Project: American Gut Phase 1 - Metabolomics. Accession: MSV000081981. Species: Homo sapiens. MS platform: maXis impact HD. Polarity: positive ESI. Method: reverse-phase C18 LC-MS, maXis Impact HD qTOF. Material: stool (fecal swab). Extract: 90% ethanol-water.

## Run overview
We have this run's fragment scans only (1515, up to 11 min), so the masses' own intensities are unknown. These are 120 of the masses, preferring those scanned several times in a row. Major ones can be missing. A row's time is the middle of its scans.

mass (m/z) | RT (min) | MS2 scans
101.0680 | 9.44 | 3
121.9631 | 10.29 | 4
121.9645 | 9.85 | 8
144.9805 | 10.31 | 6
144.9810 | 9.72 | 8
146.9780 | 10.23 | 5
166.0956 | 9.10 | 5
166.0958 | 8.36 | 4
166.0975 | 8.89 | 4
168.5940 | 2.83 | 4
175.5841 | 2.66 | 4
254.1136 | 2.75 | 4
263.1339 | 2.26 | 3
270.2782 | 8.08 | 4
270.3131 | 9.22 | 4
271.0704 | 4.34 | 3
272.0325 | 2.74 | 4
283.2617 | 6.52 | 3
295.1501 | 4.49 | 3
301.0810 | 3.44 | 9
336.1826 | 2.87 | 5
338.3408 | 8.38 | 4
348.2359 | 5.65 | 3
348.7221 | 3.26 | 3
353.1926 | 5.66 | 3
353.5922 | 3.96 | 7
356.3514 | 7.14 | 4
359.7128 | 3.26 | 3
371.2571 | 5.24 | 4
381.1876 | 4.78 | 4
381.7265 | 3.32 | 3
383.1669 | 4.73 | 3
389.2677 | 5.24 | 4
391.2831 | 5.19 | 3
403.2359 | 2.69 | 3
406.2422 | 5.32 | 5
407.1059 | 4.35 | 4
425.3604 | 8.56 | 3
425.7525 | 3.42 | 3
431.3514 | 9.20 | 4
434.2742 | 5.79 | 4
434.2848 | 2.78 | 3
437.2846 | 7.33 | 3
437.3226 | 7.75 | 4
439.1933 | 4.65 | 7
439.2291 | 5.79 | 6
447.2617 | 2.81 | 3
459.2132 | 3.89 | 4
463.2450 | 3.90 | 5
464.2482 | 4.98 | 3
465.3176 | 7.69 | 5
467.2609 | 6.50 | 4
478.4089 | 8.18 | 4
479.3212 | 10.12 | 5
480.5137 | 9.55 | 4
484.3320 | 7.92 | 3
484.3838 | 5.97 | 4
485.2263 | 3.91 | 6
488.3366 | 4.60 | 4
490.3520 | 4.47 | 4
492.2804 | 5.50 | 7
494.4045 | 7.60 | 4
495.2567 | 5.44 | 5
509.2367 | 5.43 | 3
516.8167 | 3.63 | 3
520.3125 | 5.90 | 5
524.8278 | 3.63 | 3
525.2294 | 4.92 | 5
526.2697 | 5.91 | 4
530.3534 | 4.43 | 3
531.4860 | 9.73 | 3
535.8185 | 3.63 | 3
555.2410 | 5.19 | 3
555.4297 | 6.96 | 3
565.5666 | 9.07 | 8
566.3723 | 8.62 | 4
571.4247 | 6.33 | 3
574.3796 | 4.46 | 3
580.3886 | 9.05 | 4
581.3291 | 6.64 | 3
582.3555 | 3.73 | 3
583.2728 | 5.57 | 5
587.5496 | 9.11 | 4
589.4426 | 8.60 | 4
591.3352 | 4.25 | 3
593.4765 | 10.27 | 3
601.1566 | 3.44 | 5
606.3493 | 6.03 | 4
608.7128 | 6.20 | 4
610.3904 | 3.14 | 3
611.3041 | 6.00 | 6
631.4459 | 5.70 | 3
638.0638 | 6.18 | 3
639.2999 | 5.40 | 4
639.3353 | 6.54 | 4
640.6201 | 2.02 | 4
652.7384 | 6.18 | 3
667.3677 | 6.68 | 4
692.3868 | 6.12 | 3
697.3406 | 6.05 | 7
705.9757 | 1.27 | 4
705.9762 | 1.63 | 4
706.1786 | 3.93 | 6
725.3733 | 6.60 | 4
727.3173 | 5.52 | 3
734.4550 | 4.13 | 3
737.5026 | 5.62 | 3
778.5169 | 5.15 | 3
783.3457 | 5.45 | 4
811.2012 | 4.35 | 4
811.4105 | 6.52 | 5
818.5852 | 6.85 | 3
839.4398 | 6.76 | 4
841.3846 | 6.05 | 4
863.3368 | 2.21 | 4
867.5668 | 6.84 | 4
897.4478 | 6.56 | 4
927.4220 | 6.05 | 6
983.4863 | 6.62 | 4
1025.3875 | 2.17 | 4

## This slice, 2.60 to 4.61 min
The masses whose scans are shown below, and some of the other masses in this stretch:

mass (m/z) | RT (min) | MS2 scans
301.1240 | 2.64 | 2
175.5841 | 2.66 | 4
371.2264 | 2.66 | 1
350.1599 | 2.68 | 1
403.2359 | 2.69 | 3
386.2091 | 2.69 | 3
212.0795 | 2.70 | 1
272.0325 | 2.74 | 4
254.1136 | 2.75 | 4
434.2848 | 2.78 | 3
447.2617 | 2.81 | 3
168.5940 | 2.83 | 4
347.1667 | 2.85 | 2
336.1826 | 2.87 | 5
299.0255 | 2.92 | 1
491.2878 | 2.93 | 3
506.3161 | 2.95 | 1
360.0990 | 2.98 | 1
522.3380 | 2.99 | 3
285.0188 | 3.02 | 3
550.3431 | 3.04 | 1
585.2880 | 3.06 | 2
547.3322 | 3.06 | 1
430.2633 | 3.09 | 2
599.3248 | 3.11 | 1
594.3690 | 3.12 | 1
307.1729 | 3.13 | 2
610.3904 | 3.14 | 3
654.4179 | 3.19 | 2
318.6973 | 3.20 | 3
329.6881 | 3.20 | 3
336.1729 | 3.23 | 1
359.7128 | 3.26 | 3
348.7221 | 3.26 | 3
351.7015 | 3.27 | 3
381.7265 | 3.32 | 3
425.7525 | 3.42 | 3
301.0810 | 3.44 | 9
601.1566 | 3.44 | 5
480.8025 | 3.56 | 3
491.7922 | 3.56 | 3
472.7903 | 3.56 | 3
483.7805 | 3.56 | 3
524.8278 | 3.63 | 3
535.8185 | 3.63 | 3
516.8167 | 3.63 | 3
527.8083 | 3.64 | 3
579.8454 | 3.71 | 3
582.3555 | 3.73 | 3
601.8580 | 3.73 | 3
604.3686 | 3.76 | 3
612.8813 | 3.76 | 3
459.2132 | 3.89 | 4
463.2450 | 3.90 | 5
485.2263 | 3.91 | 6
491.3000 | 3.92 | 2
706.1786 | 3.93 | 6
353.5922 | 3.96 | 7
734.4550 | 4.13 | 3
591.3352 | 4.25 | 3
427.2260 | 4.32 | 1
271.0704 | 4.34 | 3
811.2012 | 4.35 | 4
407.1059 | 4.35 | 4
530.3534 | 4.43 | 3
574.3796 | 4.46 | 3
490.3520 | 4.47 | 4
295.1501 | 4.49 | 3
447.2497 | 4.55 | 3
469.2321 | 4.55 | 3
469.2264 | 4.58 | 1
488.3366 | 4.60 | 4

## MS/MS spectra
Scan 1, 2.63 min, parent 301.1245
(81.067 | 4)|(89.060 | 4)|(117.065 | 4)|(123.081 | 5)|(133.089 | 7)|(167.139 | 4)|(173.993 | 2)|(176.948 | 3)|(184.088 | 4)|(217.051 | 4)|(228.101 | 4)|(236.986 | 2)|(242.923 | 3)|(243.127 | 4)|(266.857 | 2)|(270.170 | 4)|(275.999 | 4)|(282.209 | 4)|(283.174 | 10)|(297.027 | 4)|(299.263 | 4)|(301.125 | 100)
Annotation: Ion formula probably C12H22NaO7+. This ion alone may not settle the call.

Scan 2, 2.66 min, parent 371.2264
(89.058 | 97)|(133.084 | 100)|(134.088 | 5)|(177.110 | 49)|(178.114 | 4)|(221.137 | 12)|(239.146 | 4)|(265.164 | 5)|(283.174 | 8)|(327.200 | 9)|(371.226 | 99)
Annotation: Composition C16H35O9+; not identified further. This scan alone may not settle the call.

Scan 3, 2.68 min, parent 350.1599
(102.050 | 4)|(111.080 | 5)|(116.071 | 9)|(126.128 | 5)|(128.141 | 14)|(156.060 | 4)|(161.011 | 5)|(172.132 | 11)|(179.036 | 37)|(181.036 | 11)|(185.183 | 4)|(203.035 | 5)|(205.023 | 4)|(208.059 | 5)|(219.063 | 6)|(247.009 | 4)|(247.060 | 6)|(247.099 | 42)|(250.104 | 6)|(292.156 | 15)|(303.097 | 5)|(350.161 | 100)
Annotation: Low-mass fragments fit 126.128 C8H16N+, 116.071 C5H10NO2+, 111.080 C7H11O+.

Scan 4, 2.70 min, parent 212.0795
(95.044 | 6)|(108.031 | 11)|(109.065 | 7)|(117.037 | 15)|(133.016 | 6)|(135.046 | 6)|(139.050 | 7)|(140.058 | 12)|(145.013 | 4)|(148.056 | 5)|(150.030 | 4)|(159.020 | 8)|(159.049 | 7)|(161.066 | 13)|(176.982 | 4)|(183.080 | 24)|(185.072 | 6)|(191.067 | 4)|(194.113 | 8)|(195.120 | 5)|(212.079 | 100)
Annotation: Low-mass fragments fit 139.050 C6H7N2O2+, 109.065 C7H9O+.

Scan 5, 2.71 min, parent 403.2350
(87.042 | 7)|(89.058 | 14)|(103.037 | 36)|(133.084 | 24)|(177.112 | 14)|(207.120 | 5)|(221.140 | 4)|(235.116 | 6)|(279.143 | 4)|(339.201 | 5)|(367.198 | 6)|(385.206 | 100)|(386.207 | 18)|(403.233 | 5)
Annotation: Probably not a sample metabolite as such: magnesium adduct ion, MgC14H36N4O6Na+. Estimated probability 0.73.

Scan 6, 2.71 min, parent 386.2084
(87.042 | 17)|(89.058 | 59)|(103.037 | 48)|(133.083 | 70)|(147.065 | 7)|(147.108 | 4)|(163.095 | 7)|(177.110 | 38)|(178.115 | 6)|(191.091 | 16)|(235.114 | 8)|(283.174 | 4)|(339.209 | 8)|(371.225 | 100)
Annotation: Probably not a sample metabolite as such: magnesium adduct ion, MgC13H34N2O9+. Estimated probability 0.74.

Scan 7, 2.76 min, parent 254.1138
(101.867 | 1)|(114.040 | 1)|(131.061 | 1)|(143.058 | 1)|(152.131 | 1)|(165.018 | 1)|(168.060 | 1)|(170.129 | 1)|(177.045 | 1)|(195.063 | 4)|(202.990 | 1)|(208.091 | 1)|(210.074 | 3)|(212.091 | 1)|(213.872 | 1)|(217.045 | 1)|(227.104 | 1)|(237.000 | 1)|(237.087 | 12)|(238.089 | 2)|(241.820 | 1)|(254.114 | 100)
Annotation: Precursor loses NH3 to 237.087. Tentative formulas, best first: C11H16N3O4+ 0.81. Top candidate: [M+H]+ of C11H15N3O4. If C11H16N3O4+: assigned product ions: 237.087 C11H13N2O4+, 212.091 C10H14NO4+, 170.129 C8H16N3O+, 165.018 C8H5O4+, 131.061 C8H7N2+.

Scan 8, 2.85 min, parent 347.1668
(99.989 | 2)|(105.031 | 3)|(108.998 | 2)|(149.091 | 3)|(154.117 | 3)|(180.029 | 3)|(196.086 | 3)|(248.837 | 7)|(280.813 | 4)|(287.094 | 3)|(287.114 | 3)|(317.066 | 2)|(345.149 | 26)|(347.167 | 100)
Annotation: Ion formula probably C14H28NaO8+. This ion alone may not settle the call.

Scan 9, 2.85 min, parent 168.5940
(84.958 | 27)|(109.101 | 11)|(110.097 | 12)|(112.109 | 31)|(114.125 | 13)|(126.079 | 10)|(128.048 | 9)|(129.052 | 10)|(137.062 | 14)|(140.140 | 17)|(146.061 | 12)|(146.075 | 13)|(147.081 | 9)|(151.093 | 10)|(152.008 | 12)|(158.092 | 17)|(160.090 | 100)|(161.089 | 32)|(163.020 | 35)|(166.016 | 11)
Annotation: No annotation.

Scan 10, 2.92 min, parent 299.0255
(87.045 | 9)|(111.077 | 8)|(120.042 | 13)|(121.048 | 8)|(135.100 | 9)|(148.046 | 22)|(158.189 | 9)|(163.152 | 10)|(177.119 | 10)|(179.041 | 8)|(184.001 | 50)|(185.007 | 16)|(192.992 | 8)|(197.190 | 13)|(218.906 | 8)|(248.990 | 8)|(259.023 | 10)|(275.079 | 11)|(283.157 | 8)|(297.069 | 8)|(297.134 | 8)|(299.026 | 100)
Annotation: Ion formula probably C10H11N4O3S2+. This scan alone may not settle the call.

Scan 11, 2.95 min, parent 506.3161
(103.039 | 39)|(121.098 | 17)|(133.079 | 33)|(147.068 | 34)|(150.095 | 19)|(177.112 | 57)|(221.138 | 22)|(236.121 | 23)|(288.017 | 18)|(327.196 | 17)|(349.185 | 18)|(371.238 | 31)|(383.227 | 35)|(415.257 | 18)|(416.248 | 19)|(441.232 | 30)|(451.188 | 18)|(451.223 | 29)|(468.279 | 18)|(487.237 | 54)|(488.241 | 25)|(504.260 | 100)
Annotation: Composition C21H48NO12+; not identified further. This scan alone may not settle the call. Some main peaks are unassigned, so the spectrum may be mixed.

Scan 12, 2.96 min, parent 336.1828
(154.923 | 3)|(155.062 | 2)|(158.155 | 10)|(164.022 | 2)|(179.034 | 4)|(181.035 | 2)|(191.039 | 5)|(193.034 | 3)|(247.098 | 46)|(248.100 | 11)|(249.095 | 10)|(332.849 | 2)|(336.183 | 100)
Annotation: [M+H]+ of C18H26ClN3O; best candidate, uncertain: Hydroxychloroquine, CCN(CCO)CCCC(C)Nc1ccnc2cc(Cl)ccc12. Estimated probability 0.57. Likely class: Quinolines and derivatives. This scan alone may not settle the call.
Fragment ions:
- 155.062 = C9H12Cl+
- 247.098 = C14H16ClN2+
- 336.183 = precursor
Chance of each structure for C18H26ClN3O [M+H]+:
- Hydroxychloroquine, CCN(CCO)CCCC(C)Nc1ccnc2cc(Cl)ccc12 57%
- something else 43%

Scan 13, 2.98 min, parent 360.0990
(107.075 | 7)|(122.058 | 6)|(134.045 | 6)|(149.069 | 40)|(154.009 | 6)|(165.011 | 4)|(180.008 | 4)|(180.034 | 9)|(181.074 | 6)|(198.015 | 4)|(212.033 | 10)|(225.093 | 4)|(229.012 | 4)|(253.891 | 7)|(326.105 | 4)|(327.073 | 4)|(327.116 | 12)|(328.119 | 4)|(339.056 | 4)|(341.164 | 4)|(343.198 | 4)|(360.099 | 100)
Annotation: Ion formula probably C17H18N3O4S+. This scan alone may not settle the call.

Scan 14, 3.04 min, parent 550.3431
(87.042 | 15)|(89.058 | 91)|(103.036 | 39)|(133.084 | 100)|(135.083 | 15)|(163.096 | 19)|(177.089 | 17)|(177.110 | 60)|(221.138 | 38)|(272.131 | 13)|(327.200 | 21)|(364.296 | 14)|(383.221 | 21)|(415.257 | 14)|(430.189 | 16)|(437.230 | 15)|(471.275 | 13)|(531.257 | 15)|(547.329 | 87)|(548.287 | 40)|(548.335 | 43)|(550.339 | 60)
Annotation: Ion formula probably C23H52NO13+. This scan alone may not settle the call. Some main peaks are unassigned, so the spectrum may be mixed.

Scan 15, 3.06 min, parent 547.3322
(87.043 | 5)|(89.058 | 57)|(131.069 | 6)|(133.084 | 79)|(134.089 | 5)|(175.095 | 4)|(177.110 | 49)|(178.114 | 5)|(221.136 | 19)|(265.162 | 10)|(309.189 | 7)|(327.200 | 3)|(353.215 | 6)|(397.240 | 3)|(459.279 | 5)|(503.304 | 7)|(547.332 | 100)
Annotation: Ion formula probably C24H51O13+. This scan alone may not settle the call.

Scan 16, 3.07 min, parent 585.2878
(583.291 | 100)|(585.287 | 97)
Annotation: Ion formula probably C24H50KO13+. This ion alone may not settle the call.

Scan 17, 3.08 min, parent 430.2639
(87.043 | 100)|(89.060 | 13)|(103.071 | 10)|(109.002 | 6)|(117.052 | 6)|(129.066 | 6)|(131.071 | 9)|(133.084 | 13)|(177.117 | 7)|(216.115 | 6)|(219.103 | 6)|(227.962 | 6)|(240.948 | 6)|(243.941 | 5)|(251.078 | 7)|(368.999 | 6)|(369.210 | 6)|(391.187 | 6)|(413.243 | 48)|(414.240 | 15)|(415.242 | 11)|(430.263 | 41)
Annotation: Ion formula probably C18H40NO10+. This ion alone may not settle the call.

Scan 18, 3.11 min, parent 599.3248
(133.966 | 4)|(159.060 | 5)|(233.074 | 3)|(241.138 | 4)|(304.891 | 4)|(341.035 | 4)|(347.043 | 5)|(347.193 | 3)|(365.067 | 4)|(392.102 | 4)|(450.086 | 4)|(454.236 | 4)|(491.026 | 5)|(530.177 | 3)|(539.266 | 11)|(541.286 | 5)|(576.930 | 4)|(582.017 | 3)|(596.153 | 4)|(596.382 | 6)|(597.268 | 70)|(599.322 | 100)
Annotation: Ion formula probably C25H52NaO14+. This ion alone may not settle the call.

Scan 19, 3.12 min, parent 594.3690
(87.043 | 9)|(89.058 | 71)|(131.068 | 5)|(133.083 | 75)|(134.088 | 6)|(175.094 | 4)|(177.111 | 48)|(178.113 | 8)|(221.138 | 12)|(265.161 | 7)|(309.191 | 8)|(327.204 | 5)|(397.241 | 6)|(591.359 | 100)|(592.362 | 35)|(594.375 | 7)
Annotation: Ion formula probably C25H56NO14+. This scan alone may not settle the call. Some main peaks are unassigned, so the spectrum may be mixed.

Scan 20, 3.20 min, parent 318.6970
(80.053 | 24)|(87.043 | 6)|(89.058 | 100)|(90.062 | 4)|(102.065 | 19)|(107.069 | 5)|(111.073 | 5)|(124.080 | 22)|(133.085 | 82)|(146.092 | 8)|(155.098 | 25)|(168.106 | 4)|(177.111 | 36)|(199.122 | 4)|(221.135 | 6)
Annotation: Low-mass fragments fit 102.065 C3H8N3O+, 87.043 C4H7O2+.

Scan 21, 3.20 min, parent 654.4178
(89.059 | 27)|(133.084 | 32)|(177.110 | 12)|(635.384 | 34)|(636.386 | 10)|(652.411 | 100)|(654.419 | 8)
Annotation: [M+NH4]+ of C28H58O15, probably HO-PEG14-OH, OCCOCCOCCOCCOCCOCCOCCOCCOCCOCCOCCOCCOCCOCCO. What was isolated is the M+2 isotope of that ion. Estimated probability 0.71.

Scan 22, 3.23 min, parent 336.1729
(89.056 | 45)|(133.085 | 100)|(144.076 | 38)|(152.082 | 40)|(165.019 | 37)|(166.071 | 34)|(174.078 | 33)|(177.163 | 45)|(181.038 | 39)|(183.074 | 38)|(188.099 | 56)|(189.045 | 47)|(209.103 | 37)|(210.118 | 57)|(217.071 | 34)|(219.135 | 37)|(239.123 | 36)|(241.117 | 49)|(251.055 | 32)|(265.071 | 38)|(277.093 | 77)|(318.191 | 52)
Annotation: No annotation.

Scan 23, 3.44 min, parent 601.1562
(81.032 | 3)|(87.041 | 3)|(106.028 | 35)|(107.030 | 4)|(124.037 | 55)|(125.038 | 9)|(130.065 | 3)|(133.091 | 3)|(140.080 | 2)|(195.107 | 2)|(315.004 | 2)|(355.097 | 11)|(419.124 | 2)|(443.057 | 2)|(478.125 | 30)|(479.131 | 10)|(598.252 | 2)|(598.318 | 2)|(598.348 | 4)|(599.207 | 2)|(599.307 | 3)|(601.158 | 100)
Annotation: [M+H]+ of C30H24N4O10; probably Nicofuranose, O=C(OCC1OC(O)(COC(=O)c2cccnc2)C(OC(=O)c2cccnc2)C1OC(=O)c1cccnc1)c1cccnc1 or a near isomer. Estimated probability 0.71. Likely class: Carboxylic acids and derivatives.
Fragment ions:
- 81.032 = C5H5O+
- 106.028 = C6H4NO+
- 130.065 = C9H8N+
- 601.158 = precursor
Chance of each structure for C30H24N4O10 [M+H]+:
- Nicofuranose, O=C(OCC1OC(O)(COC(=O)c2cccnc2)C(OC(=O)c2cccnc2)C1OC(=O)c1cccnc1)c1cccnc1 36%
- O=C(OC1C(O)C(O)C(OC(=O)c2cccnc2)C(OC(=O)c2cccnc2)C1OC(=O)c1cccnc1)c1cccnc1 8%
- O=C(OCC1OC(OC(=O)c2cccnc2)C(OC(=O)c2cccnc2)C(OC(=O)c2cccnc2)C1O)c1cccnc1 (in silico) 3%
- O=C(OCC1OC(OC(=O)c2cccnc2)C(O)C(OC(=O)c2cccnc2)C1OC(=O)c1cccnc1)c1cccnc1 (in silico) 3%
- something else 50%

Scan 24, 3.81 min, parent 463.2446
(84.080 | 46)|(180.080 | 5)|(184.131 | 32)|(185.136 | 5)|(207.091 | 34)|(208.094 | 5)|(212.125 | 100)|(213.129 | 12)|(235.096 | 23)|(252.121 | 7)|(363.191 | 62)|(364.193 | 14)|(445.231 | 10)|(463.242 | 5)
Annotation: Ion C25H31N6O3+, likely [M+H]+ of C25H30N6O3; structure open. Estimated probability 0.82.
Fragment ions:
- 180.080 = C13H10N+
- 207.091 = C14H11N2+
- 212.125 = C9H16N4O2+•
- 235.096 = C14H11N4+
- 363.191 = C20H23N6O+
- 445.231 = C25H29N6O2+
- 463.242 = precursor

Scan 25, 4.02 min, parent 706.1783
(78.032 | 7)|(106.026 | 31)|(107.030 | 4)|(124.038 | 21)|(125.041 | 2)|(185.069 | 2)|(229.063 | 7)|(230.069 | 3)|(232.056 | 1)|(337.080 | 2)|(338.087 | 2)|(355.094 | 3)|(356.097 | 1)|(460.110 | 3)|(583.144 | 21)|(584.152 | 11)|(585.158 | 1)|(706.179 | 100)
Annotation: Ion formula probably C36H28N5O11+. Estimated probability 0.61.
Fragment ions:
- 124.038 = C4H4N4O+•
- 232.056 = C7H10N3O6+
- 337.080 = C18H13N2O5+
- 583.144 = C30H23N4O9+
- 706.179 = precursor
Chance of each structure for C36H27N5O11 [M+H]+:
- O=C(OCC1OC(OC(=O)c2cccnc2)C(OC(=O)c2cccnc2)C(OC(=O)c2cccnc2)C1OC(=O)c1cccnc1)c1cccnc1 (in silico) 9%
- O=C(OC1C(O)C(OC(=O)c2cccnc2)C(OC(=O)c2cccnc2)C(OC(=O)c2cccnc2)C1OC(=O)c1cccnc1)c1cccnc1 8%
- O=CC(OC(=O)c1cccnc1)C(OC(=O)c1cccnc1)C(OC(=O)c1cccnc1)C(COC(=O)c1cccnc1)OC(=O)c1cccnc1 6%
- something else 77%

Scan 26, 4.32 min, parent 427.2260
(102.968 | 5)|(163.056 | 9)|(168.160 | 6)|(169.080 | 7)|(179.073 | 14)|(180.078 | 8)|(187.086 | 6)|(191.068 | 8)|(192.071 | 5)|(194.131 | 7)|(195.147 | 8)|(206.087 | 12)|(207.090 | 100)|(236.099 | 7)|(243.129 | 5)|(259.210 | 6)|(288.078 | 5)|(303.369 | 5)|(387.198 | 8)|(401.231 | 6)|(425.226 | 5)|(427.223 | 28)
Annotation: Ion formula probably C25H27N6O+.

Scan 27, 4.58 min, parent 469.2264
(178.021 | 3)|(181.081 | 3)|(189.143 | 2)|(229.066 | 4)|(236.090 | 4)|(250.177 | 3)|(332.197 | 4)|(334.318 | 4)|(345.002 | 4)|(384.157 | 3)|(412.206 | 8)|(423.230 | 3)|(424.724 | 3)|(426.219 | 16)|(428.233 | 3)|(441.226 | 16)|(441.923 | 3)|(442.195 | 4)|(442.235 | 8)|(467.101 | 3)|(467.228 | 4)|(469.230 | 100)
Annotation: Precursor loses HNCO to 426.219.

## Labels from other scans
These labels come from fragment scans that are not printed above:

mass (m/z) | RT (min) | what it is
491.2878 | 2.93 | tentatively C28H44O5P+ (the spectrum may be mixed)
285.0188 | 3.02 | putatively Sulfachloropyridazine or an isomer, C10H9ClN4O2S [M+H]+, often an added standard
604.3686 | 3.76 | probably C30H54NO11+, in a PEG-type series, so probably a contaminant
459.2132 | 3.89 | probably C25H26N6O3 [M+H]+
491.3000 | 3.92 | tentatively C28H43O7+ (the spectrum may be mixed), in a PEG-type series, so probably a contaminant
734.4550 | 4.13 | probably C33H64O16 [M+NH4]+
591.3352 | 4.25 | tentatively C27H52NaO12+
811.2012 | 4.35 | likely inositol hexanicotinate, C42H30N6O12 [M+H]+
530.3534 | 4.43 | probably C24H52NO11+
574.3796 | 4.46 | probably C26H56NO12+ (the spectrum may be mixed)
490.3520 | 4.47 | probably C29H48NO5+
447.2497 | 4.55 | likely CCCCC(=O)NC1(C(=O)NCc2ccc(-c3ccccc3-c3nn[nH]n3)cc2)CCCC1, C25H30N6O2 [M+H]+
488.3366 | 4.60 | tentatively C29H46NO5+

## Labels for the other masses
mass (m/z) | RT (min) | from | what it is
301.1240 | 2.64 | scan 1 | tentatively C12H22NaO7+
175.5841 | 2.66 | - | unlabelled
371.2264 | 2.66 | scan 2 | probably C16H35O9+
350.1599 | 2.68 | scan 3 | unlabelled
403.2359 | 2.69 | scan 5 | probably a magnesium adduct ion
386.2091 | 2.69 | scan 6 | probably a magnesium adduct ion, in a PEG-type series, so probably a contaminant
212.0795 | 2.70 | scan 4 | unlabelled
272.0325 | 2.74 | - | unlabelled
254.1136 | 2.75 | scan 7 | unlabelled
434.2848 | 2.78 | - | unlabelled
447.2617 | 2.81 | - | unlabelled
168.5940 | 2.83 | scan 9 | unlabelled
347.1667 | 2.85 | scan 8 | tentatively C14H28NaO8+
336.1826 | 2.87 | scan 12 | tentatively Hydroxychloroquine, C18H26ClN3O [M+H]+
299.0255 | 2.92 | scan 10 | tentatively C10H11N4O3S2+
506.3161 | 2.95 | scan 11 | probably C21H48NO12+ (the spectrum may be mixed)
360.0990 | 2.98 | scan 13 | tentatively C17H18N3O4S+
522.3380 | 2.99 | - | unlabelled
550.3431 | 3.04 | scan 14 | tentatively C23H52NO13+ (the spectrum may be mixed)
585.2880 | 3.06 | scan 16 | tentatively C24H50KO13+
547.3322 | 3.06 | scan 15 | tentatively C24H51O13+
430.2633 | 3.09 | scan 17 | tentatively C18H40NO10+
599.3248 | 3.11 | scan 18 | tentatively C25H52NaO14+
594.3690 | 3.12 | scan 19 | tentatively C25H56NO14+ (the spectrum may be mixed)
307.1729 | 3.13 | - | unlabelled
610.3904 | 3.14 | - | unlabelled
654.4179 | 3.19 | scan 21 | perhaps an isotope peak of C28H62NO15+
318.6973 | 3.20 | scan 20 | unlabelled
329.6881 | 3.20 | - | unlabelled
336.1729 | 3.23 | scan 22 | unlabelled
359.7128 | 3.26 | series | probably a PEG-type polymer or detergent, in a series with steps of C2H4O
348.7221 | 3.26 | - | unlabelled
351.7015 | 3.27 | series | probably a PEG-type polymer or detergent, in a series with steps of C2H4O
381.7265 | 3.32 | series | probably a PEG-type polymer or detergent, in a series with steps of C2H4O
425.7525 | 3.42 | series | probably a PEG-type polymer or detergent, in a series with steps of C2H4O
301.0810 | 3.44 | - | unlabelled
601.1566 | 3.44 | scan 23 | likely Nicofuranose or an isomer, C30H24N4O10 [M+H]+
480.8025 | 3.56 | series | probably a PEG-type polymer or detergent, in a series with steps of C2H4O
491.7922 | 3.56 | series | probably a PEG-type polymer or detergent, in a series with steps of C2H4O
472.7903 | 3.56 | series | probably a PEG-type polymer or detergent, in a series with steps of C2H4O
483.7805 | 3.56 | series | probably a PEG-type polymer or detergent, in a series with steps of C2H4O
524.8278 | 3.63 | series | probably a PEG-type polymer or detergent, in a series with steps of C2H4O
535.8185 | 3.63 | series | probably a PEG-type polymer or detergent, in a series with steps of C2H4O
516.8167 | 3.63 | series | probably a PEG-type polymer or detergent, in a series with steps of C2H4O
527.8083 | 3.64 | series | probably a PEG-type polymer or detergent, in a series with steps of C2H4O
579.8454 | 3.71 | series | probably a PEG-type polymer or detergent, in a series with steps of C2H4O
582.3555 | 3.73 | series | probably a PEG-type polymer or detergent, in a series with steps of C2H4O
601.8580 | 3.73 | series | probably a PEG-type polymer or detergent, in a series with steps of C2H4O
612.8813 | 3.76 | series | probably a PEG-type polymer or detergent, in a series with steps of C2H4O
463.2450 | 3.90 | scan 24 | probably C25H30N6O3 [M+H]+
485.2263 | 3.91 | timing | probably [M+Na]+ of the molecule that gives 463.2450 (C25H30N6O3)
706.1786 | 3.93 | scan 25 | tentatively C36H28N5O11+
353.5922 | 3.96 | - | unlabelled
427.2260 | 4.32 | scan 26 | tentatively C25H27N6O+
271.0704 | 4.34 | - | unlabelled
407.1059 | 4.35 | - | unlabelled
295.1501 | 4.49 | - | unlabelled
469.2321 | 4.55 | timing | probably [M+Na]+ of the molecule that gives 447.2497 (C25H30N6O2)
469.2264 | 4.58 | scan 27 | unlabelled

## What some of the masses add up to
- At 3.90 min, 2 masses probably come from one molecule, C25H30N6O3: 463.2450 [M+H]+ and 485.2263 [M+Na]+.
- At 4.55 min, 2 masses probably come from one molecule, likely CCCCC(=O)NC1(C(=O)NCc2ccc(-c3ccccc3-c3nn[nH]n3)cc2)CCCC1 (C25H30N6O2): 447.2497 [M+H]+ and 469.2321 [M+Na]+.